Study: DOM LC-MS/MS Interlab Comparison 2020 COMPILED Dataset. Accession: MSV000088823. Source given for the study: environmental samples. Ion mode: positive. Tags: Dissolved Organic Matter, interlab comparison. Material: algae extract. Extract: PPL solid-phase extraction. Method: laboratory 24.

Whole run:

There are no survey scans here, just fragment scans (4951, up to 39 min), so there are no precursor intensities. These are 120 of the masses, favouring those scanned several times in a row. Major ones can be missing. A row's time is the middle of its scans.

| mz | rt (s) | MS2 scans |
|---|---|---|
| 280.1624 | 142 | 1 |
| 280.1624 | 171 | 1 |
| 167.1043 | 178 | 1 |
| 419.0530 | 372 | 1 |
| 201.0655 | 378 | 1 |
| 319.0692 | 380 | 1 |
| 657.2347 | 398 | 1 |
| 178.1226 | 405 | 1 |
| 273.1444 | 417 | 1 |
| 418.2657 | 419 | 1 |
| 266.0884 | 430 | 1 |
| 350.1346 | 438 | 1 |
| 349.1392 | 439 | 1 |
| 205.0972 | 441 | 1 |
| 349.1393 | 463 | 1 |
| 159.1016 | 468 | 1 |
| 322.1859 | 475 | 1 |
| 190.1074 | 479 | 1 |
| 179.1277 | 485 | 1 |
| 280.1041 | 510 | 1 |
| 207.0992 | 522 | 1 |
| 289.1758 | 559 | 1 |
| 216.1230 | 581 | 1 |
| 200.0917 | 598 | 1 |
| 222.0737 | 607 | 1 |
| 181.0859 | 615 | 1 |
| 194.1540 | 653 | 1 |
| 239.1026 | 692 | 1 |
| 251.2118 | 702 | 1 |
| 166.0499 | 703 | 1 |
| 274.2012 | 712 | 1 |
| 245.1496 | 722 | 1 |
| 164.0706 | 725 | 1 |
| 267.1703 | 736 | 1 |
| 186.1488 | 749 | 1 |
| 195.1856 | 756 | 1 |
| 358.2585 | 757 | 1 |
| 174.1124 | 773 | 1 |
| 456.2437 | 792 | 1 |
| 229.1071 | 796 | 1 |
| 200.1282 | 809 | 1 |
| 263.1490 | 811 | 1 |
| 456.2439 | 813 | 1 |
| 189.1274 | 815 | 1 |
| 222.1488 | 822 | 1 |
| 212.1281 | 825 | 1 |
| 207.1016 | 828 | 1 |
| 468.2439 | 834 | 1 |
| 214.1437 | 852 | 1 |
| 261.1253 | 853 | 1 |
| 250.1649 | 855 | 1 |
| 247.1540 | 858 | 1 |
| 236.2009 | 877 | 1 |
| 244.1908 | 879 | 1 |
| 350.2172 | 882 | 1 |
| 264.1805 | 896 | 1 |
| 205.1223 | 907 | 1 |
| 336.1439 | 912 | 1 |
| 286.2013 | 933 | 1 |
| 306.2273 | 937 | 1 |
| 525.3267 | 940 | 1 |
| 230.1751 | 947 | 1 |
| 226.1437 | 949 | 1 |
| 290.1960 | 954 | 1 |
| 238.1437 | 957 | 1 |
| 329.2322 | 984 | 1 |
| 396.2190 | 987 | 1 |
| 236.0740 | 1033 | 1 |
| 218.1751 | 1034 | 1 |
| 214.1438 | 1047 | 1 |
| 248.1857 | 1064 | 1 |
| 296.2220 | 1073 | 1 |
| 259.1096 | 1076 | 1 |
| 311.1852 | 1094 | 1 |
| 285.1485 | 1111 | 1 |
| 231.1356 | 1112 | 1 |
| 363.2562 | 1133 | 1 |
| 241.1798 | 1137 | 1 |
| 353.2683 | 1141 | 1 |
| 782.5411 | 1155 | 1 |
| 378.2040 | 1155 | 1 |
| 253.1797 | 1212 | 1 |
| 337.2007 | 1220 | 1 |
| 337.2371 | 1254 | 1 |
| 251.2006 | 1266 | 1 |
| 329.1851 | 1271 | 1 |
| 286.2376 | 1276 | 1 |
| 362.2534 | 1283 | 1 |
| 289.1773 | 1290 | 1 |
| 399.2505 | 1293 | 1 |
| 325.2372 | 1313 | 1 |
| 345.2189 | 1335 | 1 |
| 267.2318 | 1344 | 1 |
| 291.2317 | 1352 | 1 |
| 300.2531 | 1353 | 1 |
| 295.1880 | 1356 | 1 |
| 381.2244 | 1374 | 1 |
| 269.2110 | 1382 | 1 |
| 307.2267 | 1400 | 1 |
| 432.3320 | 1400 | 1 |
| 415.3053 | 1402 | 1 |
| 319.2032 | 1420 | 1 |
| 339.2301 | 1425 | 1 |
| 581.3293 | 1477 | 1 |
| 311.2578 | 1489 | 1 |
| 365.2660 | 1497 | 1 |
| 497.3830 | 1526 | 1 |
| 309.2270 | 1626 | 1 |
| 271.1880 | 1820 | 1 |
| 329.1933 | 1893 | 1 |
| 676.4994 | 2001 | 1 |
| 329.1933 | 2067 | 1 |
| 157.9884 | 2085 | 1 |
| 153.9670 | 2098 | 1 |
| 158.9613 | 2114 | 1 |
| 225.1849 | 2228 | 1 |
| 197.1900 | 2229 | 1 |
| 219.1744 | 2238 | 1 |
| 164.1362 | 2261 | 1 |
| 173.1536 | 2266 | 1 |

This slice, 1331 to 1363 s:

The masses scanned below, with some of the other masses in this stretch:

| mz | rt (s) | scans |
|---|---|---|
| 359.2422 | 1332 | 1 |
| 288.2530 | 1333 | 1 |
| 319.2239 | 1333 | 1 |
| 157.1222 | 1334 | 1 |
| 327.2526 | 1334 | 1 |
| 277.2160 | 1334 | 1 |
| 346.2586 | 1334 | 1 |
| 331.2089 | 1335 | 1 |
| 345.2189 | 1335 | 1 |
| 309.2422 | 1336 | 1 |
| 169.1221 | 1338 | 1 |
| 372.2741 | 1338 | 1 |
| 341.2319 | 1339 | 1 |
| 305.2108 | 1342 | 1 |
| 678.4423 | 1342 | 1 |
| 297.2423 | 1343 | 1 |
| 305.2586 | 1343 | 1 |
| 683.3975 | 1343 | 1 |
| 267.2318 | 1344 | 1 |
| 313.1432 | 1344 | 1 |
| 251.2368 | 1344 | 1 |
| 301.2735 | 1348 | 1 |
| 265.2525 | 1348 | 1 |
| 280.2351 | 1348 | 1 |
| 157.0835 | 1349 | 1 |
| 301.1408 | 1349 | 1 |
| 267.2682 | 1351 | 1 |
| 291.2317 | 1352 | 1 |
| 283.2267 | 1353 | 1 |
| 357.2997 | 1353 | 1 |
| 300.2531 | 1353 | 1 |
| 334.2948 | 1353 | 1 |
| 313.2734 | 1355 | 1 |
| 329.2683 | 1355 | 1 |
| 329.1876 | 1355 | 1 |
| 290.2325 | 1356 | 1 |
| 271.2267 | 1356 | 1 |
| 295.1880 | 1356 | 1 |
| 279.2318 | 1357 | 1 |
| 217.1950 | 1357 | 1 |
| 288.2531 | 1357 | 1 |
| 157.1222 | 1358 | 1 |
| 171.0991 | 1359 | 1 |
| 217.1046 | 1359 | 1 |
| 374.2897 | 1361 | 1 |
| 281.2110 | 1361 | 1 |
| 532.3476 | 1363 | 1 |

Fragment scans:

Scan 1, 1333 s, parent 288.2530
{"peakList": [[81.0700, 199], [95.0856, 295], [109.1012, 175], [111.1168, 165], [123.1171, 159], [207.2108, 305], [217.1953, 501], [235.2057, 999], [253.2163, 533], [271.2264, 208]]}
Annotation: Composition C16H34NO3+; not identified further.
Peak assignments: 81.0700 C6H9+; 95.0856 C7H11+; 109.1012 C8H13+; 111.1168 C8H15+ (loss of C8H19NO3); 123.1171 C9H15+; 207.2108 C15H27+; 217.1953 C16H25+; 235.2057 C16H27O+ (loss of 2 H2O + NH3); 253.2163 C16H29O2+ (loss of H2O + NH3); 271.2264 C16H31O3+ (loss of NH3)

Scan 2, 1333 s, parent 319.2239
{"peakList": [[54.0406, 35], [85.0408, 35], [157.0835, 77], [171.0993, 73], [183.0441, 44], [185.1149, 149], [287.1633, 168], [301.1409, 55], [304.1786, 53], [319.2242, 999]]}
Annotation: Tentative composition C18H32NaO3+. Another ion of the same compound would help confirm this.

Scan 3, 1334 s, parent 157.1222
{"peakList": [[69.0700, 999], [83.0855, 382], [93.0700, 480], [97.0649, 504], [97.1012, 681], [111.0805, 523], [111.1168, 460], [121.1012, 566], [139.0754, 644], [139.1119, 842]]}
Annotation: Ion C9H17O2+, likely [M+H]+ of C9H16O2; structure open.
Chance of each structure for C9H16O2 [M+H]+: 0.03 Hept-trans-2-en-1-yl acetate, CCCCC=CCOC(C)=O; 0.03 hex-2-en-1-yl propanoate, CCCC=CCOC(=O)CC; 0.03 Delta-nonalactone, CCCCC1CCCC(=O)O1; 0.03 Allyl hexanoate, C=CCOC(=O)CCCCC; 0.88 none of these
Peak assignments: 69.0700 C5H9+ (loss of C4H8O2); 83.0855 C6H11+ (loss of C3H6O2); 93.0700 C7H9+; 97.0649 C6H9O+ (loss of C3H8O); 97.1012 C7H13+ (loss of C2H4O2); 111.0805 C7H11O+ (loss of C2H6O); 111.1168 C8H15+ (loss of CH2O2); 139.1119 C9H15O+ (loss of H2O)

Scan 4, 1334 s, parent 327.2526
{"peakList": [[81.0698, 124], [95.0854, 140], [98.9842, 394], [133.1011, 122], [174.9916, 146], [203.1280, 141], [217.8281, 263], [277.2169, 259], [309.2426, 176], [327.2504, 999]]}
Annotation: Tentative composition C19H35O4+.
Peak assignments: 81.0698 C6H9+; 95.0854 C7H11+; 133.1011 C10H13+; 203.1280 C10H19O4+ (loss of C9H16); 277.2169 C18H29O2+; 309.2426 C19H33O3+ (loss of H2O); 327.2504 C19H35O4+ (precursor)

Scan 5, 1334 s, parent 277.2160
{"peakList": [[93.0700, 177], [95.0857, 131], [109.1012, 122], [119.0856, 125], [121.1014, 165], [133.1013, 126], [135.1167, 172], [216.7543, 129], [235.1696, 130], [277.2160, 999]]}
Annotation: Composition C18H29O2+; not identified further.
Peak assignments: 93.0700 C7H9+ (loss of C11H20O2); 95.0857 C7H11+ (loss of C11H18O2); 109.1012 C8H13+ (loss of C10H16O2); 119.0856 C9H11+ (loss of C9H18O2); 133.1013 C10H13+ (loss of C8H16O2); 135.1167 C10H15+ (loss of C8H14O2); 235.1696 C15H23O2+ (loss of C3H6); 277.2160 C18H29O2+ (precursor)

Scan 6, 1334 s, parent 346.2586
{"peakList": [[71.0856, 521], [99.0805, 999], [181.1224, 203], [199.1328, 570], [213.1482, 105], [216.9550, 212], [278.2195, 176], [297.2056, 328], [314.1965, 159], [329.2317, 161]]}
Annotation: Composition C18H36NO5+; not identified further.
Peak assignments: 71.0856 C5H11+; 99.0805 C6H11O+; 181.1224 C11H17O2+; 199.1328 C11H19O3+ (loss of C7H17NO2); 213.1482 C12H21O3+ (loss of C6H15NO2); 297.2056 C17H29O4+; 329.2317 C18H33O5+ (loss of NH3)

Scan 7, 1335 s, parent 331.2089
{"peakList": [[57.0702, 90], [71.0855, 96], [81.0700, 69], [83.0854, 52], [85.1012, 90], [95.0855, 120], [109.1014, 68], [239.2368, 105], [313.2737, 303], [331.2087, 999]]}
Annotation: Fragments with one fitting formula: 109.1014 C8H13+, 95.0855 C7H11+, 85.1012 C6H13+, 83.0854 C6H11+, 81.0700 C6H9+, 71.0855 C5H11+, 57.0702 C4H9+.

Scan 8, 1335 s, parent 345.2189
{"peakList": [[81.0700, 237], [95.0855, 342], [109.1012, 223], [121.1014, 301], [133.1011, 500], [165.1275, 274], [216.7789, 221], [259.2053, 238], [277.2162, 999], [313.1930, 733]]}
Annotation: Losses from the precursor: CH4O to 313.1930. Fragments with one fitting formula: 165.1275 C11H17O+, 133.1011 C10H13+, 109.1012 C8H13+, 95.0855 C7H11+, 81.0700 C6H9+. Candidate ion formulas, none certain: C18H34O4P+ 0.15; C20H34KO2+ 0.11.

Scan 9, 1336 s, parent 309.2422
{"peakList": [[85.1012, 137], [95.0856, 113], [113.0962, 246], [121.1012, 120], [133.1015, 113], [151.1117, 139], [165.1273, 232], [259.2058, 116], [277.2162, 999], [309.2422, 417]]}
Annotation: Composition C19H33O3+; not identified further.
Peak assignments: 85.1012 C6H13+; 95.0856 C7H11+; 113.0962 C7H13O+ (loss of C12H20O2); 133.1015 C10H13+ (loss of C9H20O3); 151.1117 C10H15O+ (loss of C9H18O2); 165.1273 C11H17O+ (loss of C8H16O2); 259.2058 C18H27O+; 277.2162 C18H29O2+ (loss of CH4O); 309.2422 C19H33O3+ (precursor)

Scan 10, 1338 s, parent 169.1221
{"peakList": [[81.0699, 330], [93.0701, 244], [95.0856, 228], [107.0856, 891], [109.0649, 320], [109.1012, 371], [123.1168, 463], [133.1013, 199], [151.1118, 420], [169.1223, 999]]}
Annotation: Ion C10H17O2+, likely [M+H]+ of C10H16O2; structure open.
Peak assignments: 81.0699 C6H9+ (loss of C4H8O2); 93.0701 C7H9+ (loss of C3H8O2); 95.0856 C7H11+ (loss of C3H6O2); 107.0856 C8H11+ (loss of C2H6O2); 109.0649 C7H9O+ (loss of C3H8O); 109.1012 C8H13+ (loss of C2H4O2); 123.1168 C9H15+ (loss of CH2O2); 133.1013 C10H13+ (loss of 2 H2O); 151.1118 C10H15O+ (loss of H2O); 169.1223 C10H17O2+ (precursor)

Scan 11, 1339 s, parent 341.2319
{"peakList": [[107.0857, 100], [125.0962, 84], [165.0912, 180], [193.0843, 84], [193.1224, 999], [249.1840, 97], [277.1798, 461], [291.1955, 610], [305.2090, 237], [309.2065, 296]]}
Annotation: Tentative composition C19H33O5+.
Peak assignments: 107.0857 C8H11+; 125.0962 C8H13O+; 165.0912 C10H13O2+ (loss of C9H20O3); 193.1224 C12H17O2+ (loss of C7H16O3); 277.1798 C17H25O3+; 291.1955 C18H27O3+; 309.2065 C18H29O4+ (loss of CH4O)

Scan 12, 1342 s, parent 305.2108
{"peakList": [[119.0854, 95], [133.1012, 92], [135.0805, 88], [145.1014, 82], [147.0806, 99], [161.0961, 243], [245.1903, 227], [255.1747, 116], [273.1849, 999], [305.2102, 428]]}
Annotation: Composition C19H29O3+; not identified further.
Chance of each structure for C19H28O3 [M+H]+: 0.13 CCC=CC=C1C(=O)C=CC1CCCCCCCC(=O)OC; 0.87 none of these
Peak assignments: 119.0854 C9H11+ (loss of C10H18O3); 133.1012 C10H13+ (loss of C9H16O3); 135.0805 C9H11O+ (loss of C10H18O2); 145.1014 C11H13+ (loss of C8H16O3); 147.0806 C10H11O+ (loss of C9H18O2); 161.0961 C11H13O+ (loss of C8H16O2); 245.1903 C17H25O+ (loss of C2H4O2); 255.1747 C18H23O+; 273.1849 C18H25O2+ (loss of CH4O); 305.2102 C19H29O3+ (precursor)

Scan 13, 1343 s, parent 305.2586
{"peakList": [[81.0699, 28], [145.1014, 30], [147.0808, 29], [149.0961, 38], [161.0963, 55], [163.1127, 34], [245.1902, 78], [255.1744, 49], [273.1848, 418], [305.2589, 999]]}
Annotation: Fragments with one fitting formula: 149.0961 C10H13O+, 145.1014 C11H13+, 81.0699 C6H9+.

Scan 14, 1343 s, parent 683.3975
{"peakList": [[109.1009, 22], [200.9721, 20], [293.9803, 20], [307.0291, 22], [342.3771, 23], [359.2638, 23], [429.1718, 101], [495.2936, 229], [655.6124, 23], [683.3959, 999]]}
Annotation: Ion C34H60NaO12+, likely [M+Na]+ of C34H60O12; structure open. Another ion of the same compound would help confirm this.
Peak assignments: 109.1009 C8H13+; 307.0291 C10H11O11+; 495.2936 C25H44NaO8+ (loss of C9H16O4); 683.3959 C34H60NaO12+ (precursor)

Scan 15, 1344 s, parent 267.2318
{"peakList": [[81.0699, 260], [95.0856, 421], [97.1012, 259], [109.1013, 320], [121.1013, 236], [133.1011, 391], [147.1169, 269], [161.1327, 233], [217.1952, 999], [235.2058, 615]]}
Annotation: A weak lead: FA 16:1;O methyl ester, C17H32O3, [M+H-H2O]+.
Peak assignments: 81.0699 C6H9+ (loss of C11H22O2); 95.0856 C7H11+ (loss of C10H20O2); 97.1012 C7H13+ (loss of C10H18O2); 109.1013 C8H13+ (loss of C9H18O2); 133.1011 C10H13+; 217.1952 C16H25+; 235.2058 C16H27O+ (loss of CH4O)

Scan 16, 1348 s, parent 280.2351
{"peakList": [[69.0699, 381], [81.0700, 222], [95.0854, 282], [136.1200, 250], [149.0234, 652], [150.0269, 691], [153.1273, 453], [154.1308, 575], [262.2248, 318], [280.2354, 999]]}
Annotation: Losses from the precursor: H2O to 262.2248. Fragments with one fitting formula: 69.0699 C5H9+.

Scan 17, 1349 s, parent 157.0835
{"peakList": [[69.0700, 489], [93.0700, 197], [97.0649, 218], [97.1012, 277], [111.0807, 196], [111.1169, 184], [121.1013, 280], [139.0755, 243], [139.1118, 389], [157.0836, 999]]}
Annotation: Ion C6H14NaO3+, likely [M+Na]+ of C6H14O3; structure open.

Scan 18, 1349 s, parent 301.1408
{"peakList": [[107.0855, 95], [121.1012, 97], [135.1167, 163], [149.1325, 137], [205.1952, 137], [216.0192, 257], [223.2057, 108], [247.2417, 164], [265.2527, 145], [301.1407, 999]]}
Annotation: Composition C16H22NaO4+; not identified further. Likely class: Benzene and substituted derivatives. Another ion of the same compound would help confirm this.
Peak assignments: 107.0855 C8H11+ (loss of C8H11NaO4); 135.1167 C10H15+ (loss of C6H7NaO4); 149.1325 C11H17+ (loss of C5H5NaO4); 301.1407 C16H22NaO4+ (precursor)

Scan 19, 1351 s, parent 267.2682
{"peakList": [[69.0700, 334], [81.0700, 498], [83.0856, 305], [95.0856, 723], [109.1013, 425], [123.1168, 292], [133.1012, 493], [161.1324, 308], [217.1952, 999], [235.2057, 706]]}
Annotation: Composition C18H35O+; not identified further.
Peak assignments: 69.0700 C5H9+ (loss of C13H26O); 81.0700 C6H9+ (loss of C12H26O); 83.0856 C6H11+ (loss of C12H24O); 95.0856 C7H11+ (loss of C11H24O); 109.1013 C8H13+ (loss of C10H22O); 123.1168 C9H15+ (loss of C9H20O)

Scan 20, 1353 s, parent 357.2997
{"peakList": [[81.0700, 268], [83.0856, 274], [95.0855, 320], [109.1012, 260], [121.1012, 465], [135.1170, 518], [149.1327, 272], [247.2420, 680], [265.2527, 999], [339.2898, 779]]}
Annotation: C21H40O4, seen as [M+H]+: MG 18:1.
Peak assignments: 81.0700 C6H9+; 83.0856 C6H11+; 95.0855 C7H11+; 109.1012 C8H13+; 135.1170 C10H15+; 149.1327 C11H17+; 247.2420 C18H31+; 265.2527 C18H33O+ (loss of C3H8O3); 339.2898 C21H39O3+ (loss of H2O)

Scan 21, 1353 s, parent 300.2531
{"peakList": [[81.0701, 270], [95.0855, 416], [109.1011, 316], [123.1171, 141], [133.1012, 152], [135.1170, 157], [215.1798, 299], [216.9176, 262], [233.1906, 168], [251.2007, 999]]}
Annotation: A weak lead: FA 16:2;O methyl ester, C17H30O3, [M+NH4]+.
Peak assignments: 81.0701 C6H9+; 95.0855 C7H11+; 109.1011 C8H13+ (loss of C9H21NO3); 123.1171 C9H15+ (loss of C8H19NO3); 133.1012 C10H13+; 135.1170 C10H15+; 215.1798 C16H23+; 233.1906 C16H25O+; 251.2007 C16H27O2+

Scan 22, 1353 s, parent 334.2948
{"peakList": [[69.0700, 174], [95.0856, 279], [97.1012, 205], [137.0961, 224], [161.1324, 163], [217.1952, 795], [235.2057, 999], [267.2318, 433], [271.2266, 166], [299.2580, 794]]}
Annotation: [M+NH4]+ of C18H36O4; a weak lead is methyl 10-hydroxy-9-methoxyhexadecanoate, CCCCCCC(O)C(CCCCCCCC(=O)OC)OC or something close to it.
Chance of each structure for C18H36O4 [M+NH4]+: 0.27 methyl 10-hydroxy-9-methoxyhexadecanoate, CCCCCCC(O)C(CCCCCCCC(=O)OC)OC; 0.73 none of these
Peak assignments: 69.0700 C5H9+; 95.0856 C7H11+; 97.1012 C7H13+; 137.0961 C9H13O+; 161.1324 C12H17+; 217.1952 C16H25+; 235.2057 C16H27O+; 267.2318 C17H31O2+; 271.2266 C16H31O3+; 299.2580 C18H35O3+ (loss of H2O + NH3)

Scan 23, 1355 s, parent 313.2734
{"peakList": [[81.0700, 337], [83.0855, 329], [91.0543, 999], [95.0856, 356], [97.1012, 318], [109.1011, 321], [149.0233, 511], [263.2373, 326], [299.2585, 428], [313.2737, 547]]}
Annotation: Ion C19H37O3+, likely [M+H]+ of C19H36O3; structure open.
Peak assignments: 81.0700 C6H9+; 83.0855 C6H11+; 91.0543 C7H7+; 95.0856 C7H11+; 97.1012 C7H13+; 109.1011 C8H13+; 263.2373 C18H31O+; 299.2585 C18H35O3+ (loss of CH2); 313.2737 C19H37O3+ (precursor)

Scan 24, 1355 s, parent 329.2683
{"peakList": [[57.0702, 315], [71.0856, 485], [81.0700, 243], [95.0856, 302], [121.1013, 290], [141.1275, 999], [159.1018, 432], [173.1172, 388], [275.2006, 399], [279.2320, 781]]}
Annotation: Ion C19H37O4+, likely [M+H]+ of C19H36O4; structure open.
Peak assignments: 57.0702 C4H9+; 71.0856 C5H11+; 81.0700 C6H9+; 95.0856 C7H11+; 141.1275 C9H17O+ (loss of C10H20O3); 159.1018 C8H15O3+ (loss of C11H22O); 173.1172 C9H17O3+ (loss of C10H20O); 279.2320 C18H31O2+

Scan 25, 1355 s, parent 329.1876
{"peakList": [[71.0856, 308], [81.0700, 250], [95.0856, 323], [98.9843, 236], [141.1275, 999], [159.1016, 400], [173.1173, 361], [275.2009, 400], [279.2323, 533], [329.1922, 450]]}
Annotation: Tentative composition C19H30KO2+. Another ion of the same compound would help confirm this.
Peak assignments: 71.0856 C5H11+; 81.0700 C6H9+; 95.0856 C7H11+; 98.9843 C2H4KO2+; 141.1275 C9H17O+ (loss of C10H13KO); 275.2009 C18H27O2+ (loss of CH3K)

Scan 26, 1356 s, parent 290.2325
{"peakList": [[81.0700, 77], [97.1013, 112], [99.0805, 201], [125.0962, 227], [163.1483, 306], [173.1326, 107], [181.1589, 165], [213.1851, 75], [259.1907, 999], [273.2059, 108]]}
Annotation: Ion C15H32NO4+, likely [M+NH4]+ of C15H28O4; structure open. Likely class: Fatty Acyls.
Chance of each structure for C15H28O4 [M+NH4]+: 0.27 Dimethyl brassylate, COC(=O)CCCCCCCCCCCC(=O)OC; 0.73 none of these
Peak assignments: 81.0700 C6H9+; 97.1013 C7H13+ (loss of C8H19NO4); 99.0805 C6H11O+ (loss of C9H21NO3); 125.0962 C8H13O+; 163.1483 C12H19+; 173.1326 C13H17+; 181.1589 C12H21O+; 213.1851 C13H25O2+ (loss of C2H7NO2); 259.1907 C14H27O4+ (loss of CH5N); 273.2059 C15H29O4+ (loss of NH3)

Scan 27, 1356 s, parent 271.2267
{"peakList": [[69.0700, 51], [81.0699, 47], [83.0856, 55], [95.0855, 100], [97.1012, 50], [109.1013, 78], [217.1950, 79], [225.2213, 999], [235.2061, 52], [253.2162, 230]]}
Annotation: Composition C16H31O3+; not identified further.
Peak assignments: 69.0700 C5H9+; 81.0699 C6H9+ (loss of C10H22O3); 83.0856 C6H11+ (loss of C10H20O3); 95.0855 C7H11+ (loss of C9H20O3); 97.1012 C7H13+ (loss of C9H18O3); 109.1013 C8H13+ (loss of C8H18O3); 217.1950 C16H25+ (loss of 3 H2O); 225.2213 C15H29O+ (loss of CH2O2); 235.2061 C16H27O+ (loss of 2 H2O); 253.2162 C16H29O2+ (loss of H2O)

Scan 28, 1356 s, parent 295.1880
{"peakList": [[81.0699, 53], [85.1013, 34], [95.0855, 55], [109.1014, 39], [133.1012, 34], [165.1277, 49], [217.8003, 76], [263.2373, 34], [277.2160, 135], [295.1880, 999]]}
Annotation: Comes out with scan 26, and the two masses fit one molecule, C15H28O4, as [M+NH4]+ there and [M+Na]+ here. The ion is then C15H28NaO4+.
Peak assignments: 81.0699 C6H9+; 85.1013 C6H13+; 95.0855 C7H11+; 109.1014 C8H13+ (loss of C7H15NaO4); 133.1012 C10H13+; 165.1277 C11H17O+; 295.1880 C15H28NaO4+ (precursor)

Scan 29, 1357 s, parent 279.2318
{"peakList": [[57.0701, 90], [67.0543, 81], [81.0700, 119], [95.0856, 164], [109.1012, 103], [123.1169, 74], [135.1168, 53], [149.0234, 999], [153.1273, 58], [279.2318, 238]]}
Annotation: Composition C18H31O2+; not identified further. Some main peaks are unassigned, so the spectrum may be mixed.

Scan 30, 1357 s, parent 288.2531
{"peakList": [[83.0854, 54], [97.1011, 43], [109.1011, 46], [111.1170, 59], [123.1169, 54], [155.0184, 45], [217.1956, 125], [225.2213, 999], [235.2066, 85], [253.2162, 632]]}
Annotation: Ion C16H34NO3+, likely [M+NH4]+ of C16H30O3; structure open.
Peak assignments: 83.0854 C6H11+; 97.1011 C7H13+ (loss of C9H21NO3); 109.1011 C8H13+; 111.1170 C8H15+ (loss of C8H19NO3); 123.1169 C9H15+; 217.1956 C16H25+; 225.2213 C15H29O+ (loss of CH5NO2); 235.2066 C16H27O+ (loss of 2 H2O + NH3); 253.2162 C16H29O2+ (loss of H2O + NH3)

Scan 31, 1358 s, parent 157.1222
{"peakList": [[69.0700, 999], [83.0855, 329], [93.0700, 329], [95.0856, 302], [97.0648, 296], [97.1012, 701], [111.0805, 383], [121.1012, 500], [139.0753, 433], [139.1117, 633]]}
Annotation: Ion C9H17O2+, likely [M+H]+ of C9H16O2; structure open.
Chance of each structure for C9H16O2 [M+H]+: 0.03 Hept-trans-2-en-1-yl acetate, CCCCC=CCOC(C)=O; 0.03 hex-2-en-1-yl propanoate, CCCC=CCOC(=O)CC; 0.03 Delta-nonalactone, CCCCC1CCCC(=O)O1; 0.03 Allyl hexanoate, C=CCOC(=O)CCCCC; 0.88 none of these
Peak assignments: 69.0700 C5H9+ (loss of C4H8O2); 83.0855 C6H11+ (loss of C3H6O2); 93.0700 C7H9+; 95.0856 C7H11+ (loss of C2H6O2); 97.0648 C6H9O+ (loss of C3H8O); 97.1012 C7H13+ (loss of C2H4O2); 111.0805 C7H11O+ (loss of C2H6O); 139.1117 C9H15O+ (loss of H2O)

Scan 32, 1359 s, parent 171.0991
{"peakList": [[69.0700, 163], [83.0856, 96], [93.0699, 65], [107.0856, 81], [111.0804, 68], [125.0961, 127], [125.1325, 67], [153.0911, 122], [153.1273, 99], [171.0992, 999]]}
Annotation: No annotation.

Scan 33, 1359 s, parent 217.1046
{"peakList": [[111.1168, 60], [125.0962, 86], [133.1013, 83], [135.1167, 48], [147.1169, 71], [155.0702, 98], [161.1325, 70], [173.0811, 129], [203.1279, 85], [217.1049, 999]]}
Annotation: Fragments with one fitting formula: 173.0811 C8H13O4+, 133.1013 C10H13+.

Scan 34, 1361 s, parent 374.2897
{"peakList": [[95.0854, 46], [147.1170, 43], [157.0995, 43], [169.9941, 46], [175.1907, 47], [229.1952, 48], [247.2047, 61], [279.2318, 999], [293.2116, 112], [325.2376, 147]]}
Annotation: Tentative composition C20H40NO5+.
Peak assignments: 95.0854 C7H11+; 147.1170 C11H15+; 229.1952 C17H25+; 279.2318 C18H31O2+; 293.2116 C18H29O3+; 325.2376 C19H33O4+

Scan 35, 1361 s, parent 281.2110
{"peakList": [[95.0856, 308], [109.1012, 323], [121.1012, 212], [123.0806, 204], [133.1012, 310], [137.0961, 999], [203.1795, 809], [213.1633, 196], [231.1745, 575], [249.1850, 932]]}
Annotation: Composition C17H29O3+; not identified further.
Peak assignments: 95.0856 C7H11+ (loss of C10H18O3); 109.1012 C8H13+ (loss of C9H16O3); 123.0806 C8H11O+ (loss of C9H18O2); 133.1012 C10H13+ (loss of C7H16O3); 137.0961 C9H13O+ (loss of C8H16O2); 203.1795 C15H23+ (loss of C2H6O3); 213.1633 C16H21+; 231.1745 C16H23O+; 249.1850 C16H25O2+ (loss of CH4O)

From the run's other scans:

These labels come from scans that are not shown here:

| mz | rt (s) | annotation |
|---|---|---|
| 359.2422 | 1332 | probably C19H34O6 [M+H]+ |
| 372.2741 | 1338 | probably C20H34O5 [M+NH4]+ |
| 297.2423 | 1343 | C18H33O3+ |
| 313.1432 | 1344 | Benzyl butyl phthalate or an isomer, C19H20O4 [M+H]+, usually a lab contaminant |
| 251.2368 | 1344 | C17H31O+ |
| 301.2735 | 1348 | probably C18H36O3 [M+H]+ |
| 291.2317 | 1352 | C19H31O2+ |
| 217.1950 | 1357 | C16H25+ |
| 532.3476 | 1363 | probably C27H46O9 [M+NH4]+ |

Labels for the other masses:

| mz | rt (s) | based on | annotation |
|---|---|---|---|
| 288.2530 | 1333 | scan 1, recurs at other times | C16H34NO3+ (perhaps background, or a peak's tail) |
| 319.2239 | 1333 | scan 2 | tentatively C18H32NaO3+ |
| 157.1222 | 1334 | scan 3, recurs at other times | probably C9H16O2 [M+H]+ (perhaps background, or a peak's tail) |
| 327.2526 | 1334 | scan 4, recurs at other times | tentatively C19H35O4+ (perhaps background, or a peak's tail) |
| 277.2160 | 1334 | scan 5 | C18H29O2+ |
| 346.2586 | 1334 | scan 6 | C18H36NO5+ |
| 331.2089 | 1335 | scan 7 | not assigned |
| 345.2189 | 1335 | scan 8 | not assigned |
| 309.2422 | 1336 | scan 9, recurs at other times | C19H33O3+ (perhaps background, or a peak's tail) |
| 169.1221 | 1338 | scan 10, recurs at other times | probably C10H16O2 [M+H]+ (perhaps background, or a peak's tail) |
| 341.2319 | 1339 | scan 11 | tentatively C19H33O5+ |
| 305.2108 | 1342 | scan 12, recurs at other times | C19H29O3+ (perhaps background, or a peak's tail) |
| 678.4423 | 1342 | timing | probably [M+NH4]+ of the molecule that gives 683.3975 (C34H60O12) |
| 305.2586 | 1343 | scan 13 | not assigned |
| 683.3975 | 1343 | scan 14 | probably C34H60O12 [M+Na]+ |
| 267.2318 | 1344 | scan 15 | tentatively FA 16:1;O methyl ester, C17H32O3 [M+H-H2O]+ |
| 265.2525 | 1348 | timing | probably [M+H-2H2O]+ of the molecule that gives 301.2735 (C18H36O3) |
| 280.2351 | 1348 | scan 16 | not assigned |
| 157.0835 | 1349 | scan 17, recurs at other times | probably C6H14O3 [M+Na]+ (perhaps background, or a peak's tail) |
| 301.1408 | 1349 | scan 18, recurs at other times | probably C16H22NaO4+ (perhaps background, or a peak's tail) |
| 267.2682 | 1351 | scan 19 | C18H35O+ |
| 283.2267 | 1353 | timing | probably [M+H]+ of the molecule that gives 300.2531 (tentatively FA 16:2;O methyl ester) |
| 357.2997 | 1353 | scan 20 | putatively MG 18:1, C21H40O4 [M+H]+ |
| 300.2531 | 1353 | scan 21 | tentatively FA 16:2;O methyl ester, C17H30O3 [M+NH4]+ |
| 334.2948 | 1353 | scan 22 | tentatively methyl 10-hydroxy-9-methoxyhexadecanoate or an isomer, C18H36O4 [M+NH4]+ |
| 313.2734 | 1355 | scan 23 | probably C19H36O3 [M+H]+ |
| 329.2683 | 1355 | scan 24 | probably C19H36O4 [M+H]+ |
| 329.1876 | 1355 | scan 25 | tentatively C19H30KO2+ |
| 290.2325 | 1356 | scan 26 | probably C15H28O4 [M+NH4]+ |
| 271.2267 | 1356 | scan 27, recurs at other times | C16H31O3+ (perhaps background, or a peak's tail) |
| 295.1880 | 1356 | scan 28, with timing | probably [M+Na]+ of the molecule that gives 290.2325 (C15H28O4) |
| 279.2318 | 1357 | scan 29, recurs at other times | probably C18H31O2+ (the spectrum may be mixed) (perhaps background, or a peak's tail) |
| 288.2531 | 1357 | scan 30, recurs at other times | probably C16H30O3 [M+NH4]+ (perhaps background, or a peak's tail) |
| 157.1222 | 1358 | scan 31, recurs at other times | probably C9H16O2 [M+H]+ (perhaps background, or a peak's tail) |
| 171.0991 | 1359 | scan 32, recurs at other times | not assigned (perhaps background, or a peak's tail) |
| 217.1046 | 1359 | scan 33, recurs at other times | not assigned (perhaps background, or a peak's tail) |
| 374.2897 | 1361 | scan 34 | tentatively C20H40NO5+ |
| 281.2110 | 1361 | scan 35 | C17H29O3+ |

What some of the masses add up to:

- At 1343 s, 2 masses probably come from one molecule, C34H60O12: 683.3975 [M+Na]+ and 678.4423 [M+NH4]+.
- At 1348 s, 2 masses probably come from one molecule, C18H36O3: 301.2735 [M+H]+ and 265.2525 [M+H-2H2O]+.
- At 1353 s, 2 masses probably come from one molecule, tentatively FA 16:2;O methyl ester (C17H30O3): 300.2531 [M+NH4]+ and 283.2267 [M+H]+.
- At 1356 s, 2 masses probably come from one molecule, C15H28O4: 290.2325 [M+NH4]+ and 295.1880 [M+Na]+.